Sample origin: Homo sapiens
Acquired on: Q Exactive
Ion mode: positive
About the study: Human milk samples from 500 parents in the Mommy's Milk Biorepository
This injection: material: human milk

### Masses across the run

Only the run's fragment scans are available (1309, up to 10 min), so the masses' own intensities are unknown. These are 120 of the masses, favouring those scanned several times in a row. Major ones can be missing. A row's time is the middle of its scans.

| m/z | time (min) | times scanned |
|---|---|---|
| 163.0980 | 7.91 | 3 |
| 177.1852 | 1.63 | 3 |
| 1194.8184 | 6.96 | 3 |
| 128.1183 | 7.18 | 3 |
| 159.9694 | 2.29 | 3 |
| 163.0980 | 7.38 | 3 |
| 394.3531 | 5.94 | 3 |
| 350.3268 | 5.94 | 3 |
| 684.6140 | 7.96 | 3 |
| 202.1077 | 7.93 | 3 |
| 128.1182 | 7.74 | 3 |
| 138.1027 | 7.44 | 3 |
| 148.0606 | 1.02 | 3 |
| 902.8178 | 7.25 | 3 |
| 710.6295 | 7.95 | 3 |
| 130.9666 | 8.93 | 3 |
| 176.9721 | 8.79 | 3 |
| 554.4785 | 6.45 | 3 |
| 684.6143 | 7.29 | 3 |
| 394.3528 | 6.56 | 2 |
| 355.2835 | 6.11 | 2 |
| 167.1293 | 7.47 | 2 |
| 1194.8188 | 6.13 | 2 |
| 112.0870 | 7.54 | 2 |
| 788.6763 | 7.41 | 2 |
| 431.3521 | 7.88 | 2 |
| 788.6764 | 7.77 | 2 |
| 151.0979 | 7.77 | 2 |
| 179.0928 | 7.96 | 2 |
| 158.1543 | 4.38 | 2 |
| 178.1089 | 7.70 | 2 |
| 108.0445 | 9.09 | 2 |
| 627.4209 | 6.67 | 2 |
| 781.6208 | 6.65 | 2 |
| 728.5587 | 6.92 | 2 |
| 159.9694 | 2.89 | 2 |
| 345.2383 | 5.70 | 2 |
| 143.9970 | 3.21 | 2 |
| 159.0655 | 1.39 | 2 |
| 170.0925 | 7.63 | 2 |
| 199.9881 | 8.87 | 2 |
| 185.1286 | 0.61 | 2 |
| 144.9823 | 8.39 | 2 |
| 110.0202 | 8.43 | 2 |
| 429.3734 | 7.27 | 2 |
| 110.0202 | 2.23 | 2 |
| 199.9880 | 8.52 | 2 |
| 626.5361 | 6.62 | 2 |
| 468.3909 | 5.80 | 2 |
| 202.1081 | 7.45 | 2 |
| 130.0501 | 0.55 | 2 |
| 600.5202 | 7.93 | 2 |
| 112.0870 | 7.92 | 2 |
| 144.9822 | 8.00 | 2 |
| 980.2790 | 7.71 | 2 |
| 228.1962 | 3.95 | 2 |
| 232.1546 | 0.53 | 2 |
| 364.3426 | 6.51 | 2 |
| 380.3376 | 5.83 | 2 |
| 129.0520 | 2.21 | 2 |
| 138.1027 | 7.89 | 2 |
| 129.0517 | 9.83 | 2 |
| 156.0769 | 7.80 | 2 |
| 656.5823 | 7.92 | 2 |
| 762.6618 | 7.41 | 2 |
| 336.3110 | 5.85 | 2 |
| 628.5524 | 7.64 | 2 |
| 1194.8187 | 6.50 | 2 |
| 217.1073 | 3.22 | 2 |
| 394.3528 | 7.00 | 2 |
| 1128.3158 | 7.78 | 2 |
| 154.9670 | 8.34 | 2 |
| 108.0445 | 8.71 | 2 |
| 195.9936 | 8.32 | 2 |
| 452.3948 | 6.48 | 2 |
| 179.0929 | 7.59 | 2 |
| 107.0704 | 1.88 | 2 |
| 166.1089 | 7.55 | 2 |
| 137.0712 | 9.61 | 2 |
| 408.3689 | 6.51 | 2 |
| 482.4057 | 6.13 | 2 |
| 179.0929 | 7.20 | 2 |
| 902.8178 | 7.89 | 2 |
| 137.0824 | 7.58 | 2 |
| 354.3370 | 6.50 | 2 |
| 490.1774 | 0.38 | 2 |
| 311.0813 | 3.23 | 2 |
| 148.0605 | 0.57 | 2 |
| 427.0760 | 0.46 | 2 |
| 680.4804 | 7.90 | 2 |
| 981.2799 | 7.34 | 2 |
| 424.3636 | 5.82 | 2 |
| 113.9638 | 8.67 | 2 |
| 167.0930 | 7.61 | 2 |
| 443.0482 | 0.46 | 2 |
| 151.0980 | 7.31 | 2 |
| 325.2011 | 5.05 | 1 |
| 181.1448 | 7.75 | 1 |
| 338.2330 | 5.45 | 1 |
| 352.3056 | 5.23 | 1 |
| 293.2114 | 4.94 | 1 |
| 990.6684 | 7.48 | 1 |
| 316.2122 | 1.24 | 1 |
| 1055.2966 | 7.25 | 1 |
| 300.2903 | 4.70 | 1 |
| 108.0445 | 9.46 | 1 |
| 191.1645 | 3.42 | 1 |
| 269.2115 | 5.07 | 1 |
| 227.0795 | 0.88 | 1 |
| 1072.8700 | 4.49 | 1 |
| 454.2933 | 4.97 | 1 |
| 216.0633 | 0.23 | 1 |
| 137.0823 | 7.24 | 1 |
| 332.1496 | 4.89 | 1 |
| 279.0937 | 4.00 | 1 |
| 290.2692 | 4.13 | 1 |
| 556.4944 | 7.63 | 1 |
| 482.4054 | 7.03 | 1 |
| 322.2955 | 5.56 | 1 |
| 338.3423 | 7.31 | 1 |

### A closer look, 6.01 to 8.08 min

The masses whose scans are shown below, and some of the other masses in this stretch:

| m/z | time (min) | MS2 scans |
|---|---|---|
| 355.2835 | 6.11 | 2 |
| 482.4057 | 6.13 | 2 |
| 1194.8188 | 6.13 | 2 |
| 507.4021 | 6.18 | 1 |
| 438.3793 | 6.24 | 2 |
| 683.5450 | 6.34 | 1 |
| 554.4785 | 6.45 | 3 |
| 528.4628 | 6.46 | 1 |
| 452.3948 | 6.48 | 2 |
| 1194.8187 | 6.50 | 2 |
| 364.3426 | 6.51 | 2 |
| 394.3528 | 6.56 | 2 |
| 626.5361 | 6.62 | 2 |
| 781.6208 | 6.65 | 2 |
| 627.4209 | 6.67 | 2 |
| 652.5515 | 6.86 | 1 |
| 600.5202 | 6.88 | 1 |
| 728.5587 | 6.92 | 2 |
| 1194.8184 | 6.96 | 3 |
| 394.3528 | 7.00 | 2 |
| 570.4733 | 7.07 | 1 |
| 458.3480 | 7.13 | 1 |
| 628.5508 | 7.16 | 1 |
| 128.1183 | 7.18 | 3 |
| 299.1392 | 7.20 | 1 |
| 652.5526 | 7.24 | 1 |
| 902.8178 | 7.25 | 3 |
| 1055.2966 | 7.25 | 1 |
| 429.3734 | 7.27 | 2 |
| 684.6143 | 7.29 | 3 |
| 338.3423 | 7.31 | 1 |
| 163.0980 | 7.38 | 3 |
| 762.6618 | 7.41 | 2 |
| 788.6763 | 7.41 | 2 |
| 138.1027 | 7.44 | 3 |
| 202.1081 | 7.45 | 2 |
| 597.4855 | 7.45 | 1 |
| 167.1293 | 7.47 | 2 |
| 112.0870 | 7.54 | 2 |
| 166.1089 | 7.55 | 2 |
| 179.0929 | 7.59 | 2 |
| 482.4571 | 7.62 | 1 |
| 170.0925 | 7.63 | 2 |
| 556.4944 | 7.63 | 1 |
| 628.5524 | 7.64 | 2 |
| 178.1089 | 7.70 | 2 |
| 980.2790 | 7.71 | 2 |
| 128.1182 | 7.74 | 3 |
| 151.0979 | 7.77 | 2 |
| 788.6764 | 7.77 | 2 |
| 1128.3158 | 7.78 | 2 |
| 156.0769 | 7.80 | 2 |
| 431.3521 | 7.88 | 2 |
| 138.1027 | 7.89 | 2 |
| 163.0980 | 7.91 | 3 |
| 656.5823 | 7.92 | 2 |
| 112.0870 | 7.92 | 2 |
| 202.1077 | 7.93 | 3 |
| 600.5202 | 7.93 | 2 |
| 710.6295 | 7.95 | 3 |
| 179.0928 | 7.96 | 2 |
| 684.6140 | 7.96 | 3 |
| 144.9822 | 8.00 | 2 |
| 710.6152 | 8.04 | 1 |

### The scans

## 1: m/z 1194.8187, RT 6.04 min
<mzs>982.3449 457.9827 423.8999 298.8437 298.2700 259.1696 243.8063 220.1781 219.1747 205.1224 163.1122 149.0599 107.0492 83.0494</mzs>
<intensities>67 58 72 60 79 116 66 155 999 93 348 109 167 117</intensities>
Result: Likely Antioxidant 1010, CC(C)(C)c1cc(CCC(=O)OCC(COC(=O)CCc2cc(C(C)(C)C)c(O)c(C(C)(C)C)c2)(COC(=O)CCc2cc(C(C)(C)C)c(O)c(C(C)(C)C)c2)COC(=O)CCc2cc(C(C)(C)C)c(O)c(C(C)(C)C)c2)cc(C(C)(C)C)c1O (C73H108O12, [M+NH4]+). Confidence 0.70.
Annotated peaks:
- 83.0494 C5H7O+
- 107.0492 C7H7O+ hydroxybenzyl
- 149.0599 C9H9O2+
- 163.1122 C11H15O+
- 205.1224 C13H17O2+
- 219.1747 C15H23O+ (piece *Cc1cc(C(C)(C)C)c(O)c(C(C)(C)C)c1)
- 259.1696 C17H23O2+
Candidates for C73H108O12 [M+NH4]+, with the chance of each:
- Antioxidant 1010, CC(C)(C)c1cc(CCC(=O)OCC(COC(=O)CCc2cc(C(C)(C)C)c(O)c(C(C)(C)C)c2)(COC(=O)CCc2cc(C(C)(C)C)c(O)c(C(C)(C)C)c2)COC(=O)CCc2cc(C(C)(C)C)c(O)c(C(C)(C)C)c2)cc(C(C)(C)C)c1O (70%)
- not listed (30%)

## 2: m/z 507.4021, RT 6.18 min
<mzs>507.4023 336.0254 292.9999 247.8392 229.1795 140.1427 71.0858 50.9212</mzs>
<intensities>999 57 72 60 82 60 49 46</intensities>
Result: Tentative composition C29H56NaO5+. Another ion of the same compound would help confirm this.

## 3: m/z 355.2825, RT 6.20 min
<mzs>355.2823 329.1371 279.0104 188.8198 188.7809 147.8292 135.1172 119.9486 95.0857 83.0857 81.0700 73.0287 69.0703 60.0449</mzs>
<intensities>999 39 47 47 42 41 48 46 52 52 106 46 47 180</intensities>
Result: Low-mass fragments fit 135.1172 C10H15+, 95.0857 C7H11+, 83.0857 C6H11+, 81.0700 C6H9+, 73.0287 C3H5O2+, 69.0703 C5H9+, 60.0449 C2H6NO+.

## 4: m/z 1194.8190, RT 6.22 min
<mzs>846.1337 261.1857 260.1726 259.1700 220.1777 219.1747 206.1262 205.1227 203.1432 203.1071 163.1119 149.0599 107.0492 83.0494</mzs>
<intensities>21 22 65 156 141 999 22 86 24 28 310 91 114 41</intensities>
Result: Likely Antioxidant 1010, CC(C)(C)c1cc(CCC(=O)OCC(COC(=O)CCc2cc(C(C)(C)C)c(O)c(C(C)(C)C)c2)(COC(=O)CCc2cc(C(C)(C)C)c(O)c(C(C)(C)C)c2)COC(=O)CCc2cc(C(C)(C)C)c(O)c(C(C)(C)C)c2)cc(C(C)(C)C)c1O (C73H108O12, [M+NH4]+). Confidence 0.72.
Annotated peaks:
- 83.0494 C5H7O+
- 107.0492 C7H7O+ hydroxybenzyl
- 149.0599 C9H9O2+
- 163.1119 C11H15O+
- 205.1227 C13H17O2+
- 219.1747 C15H23O+ (piece *Cc1cc(C(C)(C)C)c(O)c(C(C)(C)C)c1)
- 259.1700 C17H23O2+
Candidates for C73H108O12 [M+NH4]+, with the chance of each:
- Antioxidant 1010, CC(C)(C)c1cc(CCC(=O)OCC(COC(=O)CCc2cc(C(C)(C)C)c(O)c(C(C)(C)C)c2)(COC(=O)CCc2cc(C(C)(C)C)c(O)c(C(C)(C)C)c2)COC(=O)CCc2cc(C(C)(C)C)c(O)c(C(C)(C)C)c2)cc(C(C)(C)C)c1O (72%)
- not listed (28%)

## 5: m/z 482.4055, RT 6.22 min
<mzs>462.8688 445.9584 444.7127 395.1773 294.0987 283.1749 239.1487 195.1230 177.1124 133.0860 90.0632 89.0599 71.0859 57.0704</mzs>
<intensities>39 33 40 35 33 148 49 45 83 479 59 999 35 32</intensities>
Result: Likely formula C25H52O7 ([M+NH4]+, ion C25H56NO7+). Confidence 0.90. Class: Organooxygen compounds.
Annotated peaks:
- 195.1230 C8H19O5+
- 239.1487 C10H23O6+
- 283.1749 C12H27O7+
Candidates for C25H52O7 [M+NH4]+, with the chance of each:
- CCCCCCCCCCCCCOCCOCCOCCOCCOCCOCCO (28%)
- CCCCCCCCCCCC(C)OCCOCCOCCOCCOCCOCCO (in silico) (6%)
- not listed (66%)

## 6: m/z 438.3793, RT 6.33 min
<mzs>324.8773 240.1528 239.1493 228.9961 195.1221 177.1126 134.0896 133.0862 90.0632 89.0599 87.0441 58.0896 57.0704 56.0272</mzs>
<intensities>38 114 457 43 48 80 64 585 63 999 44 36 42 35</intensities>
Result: Likely formula C23H48O6 ([M+NH4]+, ion C23H52NO6+). Confidence 0.89. Class: Organooxygen compounds.
Annotated peaks:
- 57.0704 C4H9+
- 87.0441 C4H7O2+
- 195.1221 C8H19O5+
- 239.1493 C10H23O6+
Candidates for C23H48O6 [M+NH4]+, with the chance of each:
- 2-[2-[2-[2-(2-tridecoxyethoxy)ethoxy]ethoxy]ethoxy]ethanol, CCCCCCCCCCCCCOCCOCCOCCOCCOCCO (13%)
- CCCCCCCCCCCC(C)OCCOCCOCCOCCOCCO (in silico) (8%)
- CCCCCCCC(CCCCC)OCCOCCOCCOCCOCCO (3%)
- not listed (76%)

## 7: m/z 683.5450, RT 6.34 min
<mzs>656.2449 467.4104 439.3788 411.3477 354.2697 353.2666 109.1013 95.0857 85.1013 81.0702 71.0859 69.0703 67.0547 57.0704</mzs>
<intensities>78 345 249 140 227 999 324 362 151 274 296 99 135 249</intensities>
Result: Ion formula C38H76NaO8+; adduct and structure open. Confidence 0.99.
Annotated peaks:
- 57.0704 C4H9+
- 67.0547 C5H7+
- 69.0703 C5H9+
- 71.0859 C5H11+
- 81.0702 C6H9+
- 85.1013 C6H13+
- 95.0857 C7H11+
- 109.1013 C8H13+
- 353.2666 C19H38NaO4+
- 411.3477 C25H47O4+
- 439.3788 C27H51O4+
- 467.4104 C29H55O4+

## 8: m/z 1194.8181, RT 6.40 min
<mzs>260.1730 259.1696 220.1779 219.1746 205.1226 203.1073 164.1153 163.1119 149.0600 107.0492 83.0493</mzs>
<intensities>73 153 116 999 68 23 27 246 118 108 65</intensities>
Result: Likely Antioxidant 1010, CC(C)(C)c1cc(CCC(=O)OCC(COC(=O)CCc2cc(C(C)(C)C)c(O)c(C(C)(C)C)c2)(COC(=O)CCc2cc(C(C)(C)C)c(O)c(C(C)(C)C)c2)COC(=O)CCc2cc(C(C)(C)C)c(O)c(C(C)(C)C)c2)cc(C(C)(C)C)c1O (C73H108O12, [M+NH4]+). Confidence 0.73.
Annotated peaks:
- 83.0493 C5H7O+
- 107.0492 C7H7O+ hydroxybenzyl
- 149.0600 C9H9O2+
- 163.1119 C11H15O+
- 205.1226 C13H17O2+
- 219.1746 C15H23O+ (piece *Cc1cc(C(C)(C)C)c(O)c(C(C)(C)C)c1)
- 259.1696 C17H23O2+
Candidates for C73H108O12 [M+NH4]+, with the chance of each:
- Antioxidant 1010, CC(C)(C)c1cc(CCC(=O)OCC(COC(=O)CCc2cc(C(C)(C)C)c(O)c(C(C)(C)C)c2)(COC(=O)CCc2cc(C(C)(C)C)c(O)c(C(C)(C)C)c2)COC(=O)CCc2cc(C(C)(C)C)c(O)c(C(C)(C)C)c2)cc(C(C)(C)C)c1O (73%)
- not listed (27%)

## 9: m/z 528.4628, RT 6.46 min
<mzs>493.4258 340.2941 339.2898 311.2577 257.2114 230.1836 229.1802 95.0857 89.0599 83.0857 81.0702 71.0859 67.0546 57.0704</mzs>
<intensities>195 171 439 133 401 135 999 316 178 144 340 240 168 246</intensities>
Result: Fragments are those of a diacylglycerol. Mass fits DG 28:1, C31H58O5, as [M+NH4]+.
Annotated peaks:
- 57.0704 C4H9+
- 67.0546 C5H7+
- 71.0859 C5H11+
- 81.0702 C6H9+
- 83.0857 C6H11+
- 95.0857 C7H11+
- 229.1802 C13H25O3+
- 257.2114 C15H29O3+
- 311.2577 C19H35O3+
- 339.2898 C21H39O3+
- 493.4258 C31H57O4+

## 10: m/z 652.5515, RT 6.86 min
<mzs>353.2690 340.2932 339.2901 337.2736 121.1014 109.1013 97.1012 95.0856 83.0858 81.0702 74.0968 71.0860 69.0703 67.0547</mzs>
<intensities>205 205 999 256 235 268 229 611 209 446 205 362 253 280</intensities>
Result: Ion formula C39H74NO6+; adduct and structure open. Confidence 1.00. Class: Glycerolipids.
Annotated peaks:
- 67.0547 C5H7+
- 69.0703 C5H9+
- 71.0860 C5H11+
- 81.0702 C6H9+
- 83.0858 C6H11+
- 95.0856 C7H11+
- 97.1012 C7H13+
- 109.1013 C8H13+
- 121.1014 C9H13+
- 337.2736 C21H37O3+
- 339.2901 C21H39O3+
- 353.2690 C21H37O4+

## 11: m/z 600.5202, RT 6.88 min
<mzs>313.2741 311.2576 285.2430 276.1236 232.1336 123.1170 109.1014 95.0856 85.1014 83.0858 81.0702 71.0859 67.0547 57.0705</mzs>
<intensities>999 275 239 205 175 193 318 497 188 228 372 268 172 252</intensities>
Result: Ion formula C35H70NO6+; adduct and structure open. Confidence 0.92. Class: Glycerolipids.
Annotated peaks:
- 57.0705 C4H9+
- 67.0547 C5H7+
- 71.0859 C5H11+
- 81.0702 C6H9+
- 83.0858 C6H11+
- 85.1014 C6H13+
- 95.0856 C7H11+
- 109.1014 C8H13+
- 123.1170 C9H15+
- 232.1336 C14H18NO2+
- 285.2430 C17H33O3+
- 311.2576 C19H35O3+
- 313.2741 C19H37O3+

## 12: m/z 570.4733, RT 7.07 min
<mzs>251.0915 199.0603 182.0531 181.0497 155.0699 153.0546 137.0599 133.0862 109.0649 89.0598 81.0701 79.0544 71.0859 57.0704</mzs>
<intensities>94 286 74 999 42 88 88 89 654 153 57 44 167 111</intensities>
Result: Likely formula C33H60O6 ([M+NH4]+, ion C33H64NO6+). Confidence 0.92.
Annotated peaks:
- 57.0704 C4H9+
- 71.0859 C5H11+
- 79.0544 C6H7+
- 81.0701 C6H9+
- 109.0649 C7H9O+
- 137.0599 C8H9O2+
- 153.0546 C8H9O3+
- 155.0699 C8H11O3+
- 181.0497 C9H9O4+
- 199.0603 C9H11O5+
Candidates for C33H60O6 [M+NH4]+, with the chance of each:
- tris(2-ethylhexyl) cyclohexane-1,2,4-tricarboxylate, CCCCC(CC)COC(=O)C1CCC(C(=O)OCC(CC)CCCC)C(C(=O)OCC(CC)CCCC)C1 (19%)
- tris(2-ethylhexyl) cyclohexane-1,2,3-tricarboxylate, CCCCC(CC)COC(=O)C1CCCC(C(=O)OCC(CC)CCCC)C1C(=O)OCC(CC)CCCC (5%)
- tris(2-ethylhexyl) cyclohexane-1,3,5-tricarboxylate, CCCCC(CC)COC(=O)C1CC(C(=O)OCC(CC)CCCC)CC(C(=O)OCC(CC)CCCC)C1 (5%)
- tris(6-methylheptyl) cyclohexane-1,2,4-tricarboxylate, CC(C)CCCCCOC(=O)C1CCC(C(=O)OCCCCCC(C)C)C(C(=O)OCCCCCC(C)C)C1 (4%)
- trioctyl cyclohexane-1,2,4-tricarboxylate, CCCCCCCCOC(=O)C1CCC(C(=O)OCCCCCCCC)C(C(=O)OCCCCCCCC)C1 (4%)
- not listed (63%)

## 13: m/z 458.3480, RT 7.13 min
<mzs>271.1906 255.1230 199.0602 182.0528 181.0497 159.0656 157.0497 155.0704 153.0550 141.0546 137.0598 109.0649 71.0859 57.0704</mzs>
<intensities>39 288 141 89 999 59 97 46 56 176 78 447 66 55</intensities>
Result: Ion formula C25H48NO6+; adduct and structure open. Confidence 0.94.
Annotated peaks:
- 57.0704 C4H9+
- 71.0859 C5H11+
- 109.0649 C7H9O+
- 137.0598 C8H9O2+
- 141.0546 C7H9O3+
- 153.0550 C8H9O3+
- 155.0704 C8H11O3+
- 157.0497 C7H9O4+
- 159.0656 C7H11O4+
- 181.0497 C9H9O4+
- 199.0602 C9H11O5+

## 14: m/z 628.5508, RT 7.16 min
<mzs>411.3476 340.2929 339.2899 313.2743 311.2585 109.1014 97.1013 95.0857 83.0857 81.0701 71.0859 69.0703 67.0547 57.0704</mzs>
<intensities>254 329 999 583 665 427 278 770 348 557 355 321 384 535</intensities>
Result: triacylglycerol; TG 34:0; C37H70O6; [M+NH4]+. Sum composition; the individual chains are not resolved.
Annotated peaks:
- 57.0704 C4H9+
- 67.0547 C5H7+
- 69.0703 C5H9+
- 71.0859 C5H11+
- 81.0701 C6H9+
- 83.0857 C6H11+
- 95.0857 C7H11+
- 97.1013 C7H13+
- 109.1014 C8H13+
- 311.2585 C19H35O3+
- 313.2743 C19H37O3+
- 339.2899 C21H39O3+
- 411.3476 C25H47O4+

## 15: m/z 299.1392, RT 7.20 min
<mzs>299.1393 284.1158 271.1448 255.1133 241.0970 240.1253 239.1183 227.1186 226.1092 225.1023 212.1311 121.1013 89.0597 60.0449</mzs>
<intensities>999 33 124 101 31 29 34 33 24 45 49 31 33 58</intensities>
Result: Ion formula C17H19N2O3+; adduct and structure open. Confidence 0.94.
Annotated peaks:
- 60.0449 C2H6NO+
- 121.1013 C9H13+
- 212.1311 C14H16N2+•
- 225.1023 C14H13N2O+
- 227.1186 C14H15N2O+
- 239.1183 C15H15N2O+
- 240.1253 C15H16N2O+•
- 241.0970 C14H13N2O2+
- 255.1133 C15H15N2O2+
- 271.1448 C16H19N2O2+
- 284.1158 C16H16N2O3+•
- 299.1393 C17H19N2O3+ (precursor)

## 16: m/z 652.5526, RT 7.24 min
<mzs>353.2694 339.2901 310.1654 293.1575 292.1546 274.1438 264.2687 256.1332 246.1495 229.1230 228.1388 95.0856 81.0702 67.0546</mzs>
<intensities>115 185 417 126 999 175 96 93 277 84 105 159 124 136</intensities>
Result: Tentative composition C39H74NO6+. Confidence 0.55.
Annotated peaks:
- 67.0546 C5H7+
- 81.0702 C6H9+
- 95.0856 C7H11+
- 228.1388 C15H18NO+
- 229.1230 C15H17O2+
- 246.1495 C15H20NO2+
- 256.1332 C16H18NO2+
- 264.2687 C18H34N+
- 274.1438 C16H20NO3+
- 292.1546 C16H22NO4+
- 310.1654 C16H24NO5+
- 339.2901 C21H39O3+
- 353.2694 C21H37O4+

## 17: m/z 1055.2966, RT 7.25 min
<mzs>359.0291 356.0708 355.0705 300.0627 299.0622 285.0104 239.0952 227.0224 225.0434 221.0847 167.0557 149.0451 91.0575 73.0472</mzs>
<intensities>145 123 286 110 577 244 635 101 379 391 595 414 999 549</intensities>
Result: Likely siloxane background ion. Confidence 0.95.

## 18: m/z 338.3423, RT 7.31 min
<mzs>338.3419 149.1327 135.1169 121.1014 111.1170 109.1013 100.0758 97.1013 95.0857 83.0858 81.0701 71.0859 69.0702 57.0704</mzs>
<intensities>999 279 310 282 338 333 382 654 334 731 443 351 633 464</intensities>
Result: FA 22:1 amide, C22H43NO, [M+H]+ (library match). (fatty acid amide).
Annotated peaks:
- 57.0704 C4H9+
- 69.0702 C5H9+
- 71.0859 C5H11+
- 81.0701 C6H9+
- 83.0858 C6H11+
- 95.0857 C7H11+
- 97.1013 C7H13+
- 100.0758 C5H10NO+
- 109.1013 C8H13+
- 111.1170 C8H15+
- 121.1014 C9H13+
- 135.1169 C10H15+
- 149.1327 C11H17+
- 338.3419 C22H44NO+ (precursor)

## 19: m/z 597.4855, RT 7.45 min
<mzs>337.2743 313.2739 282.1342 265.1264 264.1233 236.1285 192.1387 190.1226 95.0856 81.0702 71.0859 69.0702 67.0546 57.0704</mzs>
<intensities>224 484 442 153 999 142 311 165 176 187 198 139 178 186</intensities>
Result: Low-mass fragments fit 95.0856 C7H11+, 81.0702 C6H9+, 71.0859 C5H11+, 69.0702 C5H9+, 67.0546 C5H7+, 57.0704 C4H9+. Ranked ion formulas (unconfirmed): C34H65N2O6+, score 0.31.

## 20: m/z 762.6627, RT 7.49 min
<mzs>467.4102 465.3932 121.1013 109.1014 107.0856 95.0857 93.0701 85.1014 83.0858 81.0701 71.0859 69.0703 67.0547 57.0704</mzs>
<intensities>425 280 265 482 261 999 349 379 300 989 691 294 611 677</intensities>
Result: [M+NH4]+ of TG 44:3, C47H84O6 (rule-based lipid annotation). Sum composition; the individual chains are not resolved.
Annotated peaks:
- 57.0704 C4H9+
- 67.0547 C5H7+
- 69.0703 C5H9+
- 71.0859 C5H11+
- 81.0701 C6H9+
- 83.0858 C6H11+
- 85.1014 C6H13+
- 93.0701 C7H9+
- 95.0857 C7H11+
- 107.0856 C8H11+
- 109.1014 C8H13+
- 121.1013 C9H13+
- 465.3932 C29H53O4+
- 467.4102 C29H55O4+

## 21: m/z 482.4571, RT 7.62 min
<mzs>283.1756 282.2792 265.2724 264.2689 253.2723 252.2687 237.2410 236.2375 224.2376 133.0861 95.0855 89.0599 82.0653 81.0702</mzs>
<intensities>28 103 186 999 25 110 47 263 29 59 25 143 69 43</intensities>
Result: Lipid: Cer 18:1;O2/12:0 (C30H59NO3, [M+H]+).
Annotated peaks:
- 81.0702 C6H9+
- 82.0653 C5H8N+
- 236.2375 C16H30N+
- 252.2687 C17H34N+
- 264.2689 C18H34N+
- 282.2792 C18H36NO+

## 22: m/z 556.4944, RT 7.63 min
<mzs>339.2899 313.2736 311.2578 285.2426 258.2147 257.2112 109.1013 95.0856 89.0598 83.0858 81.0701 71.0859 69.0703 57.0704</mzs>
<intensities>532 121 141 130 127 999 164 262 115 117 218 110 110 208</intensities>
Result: [M+NH4]+ of DG 12:0_18:1, C33H62O5 (rule-based lipid annotation).
Annotated peaks:
- 57.0704 C4H9+
- 69.0703 C5H9+
- 71.0859 C5H11+
- 81.0701 C6H9+
- 83.0858 C6H11+
- 95.0856 C7H11+
- 109.1013 C8H13+
- 257.2112 C15H29O3+
- 285.2426 C17H33O3+
- 311.2578 C19H35O3+
- 313.2736 C19H37O3+
- 339.2899 C21H39O3+

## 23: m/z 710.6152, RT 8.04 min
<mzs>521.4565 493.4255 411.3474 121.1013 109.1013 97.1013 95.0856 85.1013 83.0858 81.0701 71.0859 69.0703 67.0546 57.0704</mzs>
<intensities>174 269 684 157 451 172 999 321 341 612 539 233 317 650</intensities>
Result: Low-mass fragments fit 121.1013 C9H13+, 109.1013 C8H13+, 97.1013 C7H13+, 95.0856 C7H11+, 85.1013 C6H13+, 83.0858 C6H11+, 81.0701 C6H9+, 71.0859 C5H11+, 69.0703 C5H9+, 67.0546 C5H7+, 57.0704 C4H9+.

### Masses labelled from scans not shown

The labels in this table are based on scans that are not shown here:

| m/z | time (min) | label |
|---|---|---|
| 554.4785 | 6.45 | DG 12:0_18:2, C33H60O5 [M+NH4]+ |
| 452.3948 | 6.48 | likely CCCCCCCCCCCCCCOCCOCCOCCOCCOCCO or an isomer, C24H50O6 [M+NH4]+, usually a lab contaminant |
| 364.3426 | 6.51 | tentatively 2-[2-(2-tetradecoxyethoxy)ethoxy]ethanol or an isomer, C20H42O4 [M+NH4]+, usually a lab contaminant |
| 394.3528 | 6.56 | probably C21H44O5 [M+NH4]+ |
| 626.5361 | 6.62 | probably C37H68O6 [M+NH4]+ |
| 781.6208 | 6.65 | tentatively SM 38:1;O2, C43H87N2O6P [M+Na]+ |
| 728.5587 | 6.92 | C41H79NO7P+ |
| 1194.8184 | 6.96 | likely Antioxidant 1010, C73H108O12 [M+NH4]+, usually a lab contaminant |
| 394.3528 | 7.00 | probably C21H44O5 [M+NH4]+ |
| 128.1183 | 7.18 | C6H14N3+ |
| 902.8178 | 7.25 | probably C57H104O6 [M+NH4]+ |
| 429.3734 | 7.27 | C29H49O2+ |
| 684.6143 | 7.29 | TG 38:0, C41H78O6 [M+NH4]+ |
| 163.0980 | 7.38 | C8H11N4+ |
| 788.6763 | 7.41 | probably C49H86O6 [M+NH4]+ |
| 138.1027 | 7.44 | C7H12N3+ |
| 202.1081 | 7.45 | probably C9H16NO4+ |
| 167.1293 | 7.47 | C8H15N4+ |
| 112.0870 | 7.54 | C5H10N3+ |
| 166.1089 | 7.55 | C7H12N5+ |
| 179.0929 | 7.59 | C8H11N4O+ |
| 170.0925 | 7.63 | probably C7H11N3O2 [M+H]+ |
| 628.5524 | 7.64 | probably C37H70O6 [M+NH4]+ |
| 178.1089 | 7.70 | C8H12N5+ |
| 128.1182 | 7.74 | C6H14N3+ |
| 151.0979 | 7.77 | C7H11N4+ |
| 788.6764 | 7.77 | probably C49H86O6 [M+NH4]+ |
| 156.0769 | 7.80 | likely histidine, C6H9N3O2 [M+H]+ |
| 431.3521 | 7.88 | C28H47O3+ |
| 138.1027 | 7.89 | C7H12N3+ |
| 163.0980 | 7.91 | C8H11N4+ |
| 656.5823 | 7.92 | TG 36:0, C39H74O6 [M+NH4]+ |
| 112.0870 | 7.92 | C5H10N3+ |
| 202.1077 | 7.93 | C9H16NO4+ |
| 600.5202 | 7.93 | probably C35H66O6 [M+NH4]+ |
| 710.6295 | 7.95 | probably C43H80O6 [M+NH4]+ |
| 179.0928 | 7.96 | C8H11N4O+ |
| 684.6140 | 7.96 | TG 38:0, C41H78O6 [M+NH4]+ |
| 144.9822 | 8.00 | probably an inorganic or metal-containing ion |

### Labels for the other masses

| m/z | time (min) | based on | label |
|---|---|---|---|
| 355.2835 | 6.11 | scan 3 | not assigned |
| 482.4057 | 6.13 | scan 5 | probably C25H52O7 [M+NH4]+ |
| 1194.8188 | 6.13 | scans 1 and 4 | likely Antioxidant 1010, C73H108O12 [M+NH4]+, usually a lab contaminant |
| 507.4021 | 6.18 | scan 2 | tentatively C29H56NaO5+ |
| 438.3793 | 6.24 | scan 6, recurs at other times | probably C23H48O6 [M+NH4]+ (perhaps background, or a peak's tail) |
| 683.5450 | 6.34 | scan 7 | C38H76NaO8+ |
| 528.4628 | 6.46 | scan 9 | DG 28:1, C31H58O5 [M+NH4]+ |
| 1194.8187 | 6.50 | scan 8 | likely Antioxidant 1010, C73H108O12 [M+NH4]+, usually a lab contaminant |
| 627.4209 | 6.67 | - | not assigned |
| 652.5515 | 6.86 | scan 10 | C39H74NO6+ |
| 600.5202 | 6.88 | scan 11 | C35H70NO6+ |
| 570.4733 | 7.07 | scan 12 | probably C33H60O6 [M+NH4]+ |
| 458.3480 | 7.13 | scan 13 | C25H48NO6+ |
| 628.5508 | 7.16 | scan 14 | TG 34:0, C37H70O6 [M+NH4]+ |
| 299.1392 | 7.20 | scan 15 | C17H19N2O3+ |
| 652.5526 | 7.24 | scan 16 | tentatively C39H74NO6+ |
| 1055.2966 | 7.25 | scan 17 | probably a siloxane background ion |
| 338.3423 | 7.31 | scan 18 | putatively FA 22:1 amide, C22H43NO [M+H]+, usually a lab contaminant |
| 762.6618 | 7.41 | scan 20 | TG 44:3, C47H84O6 [M+NH4]+ |
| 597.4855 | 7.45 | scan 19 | not assigned |
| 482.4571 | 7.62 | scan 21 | Cer 18:1;O2/12:0, C30H59NO3 [M+H]+ |
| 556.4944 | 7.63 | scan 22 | DG 12:0_18:1, C33H62O5 [M+NH4]+ |
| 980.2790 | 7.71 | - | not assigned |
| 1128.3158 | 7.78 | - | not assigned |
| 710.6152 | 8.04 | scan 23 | not assigned |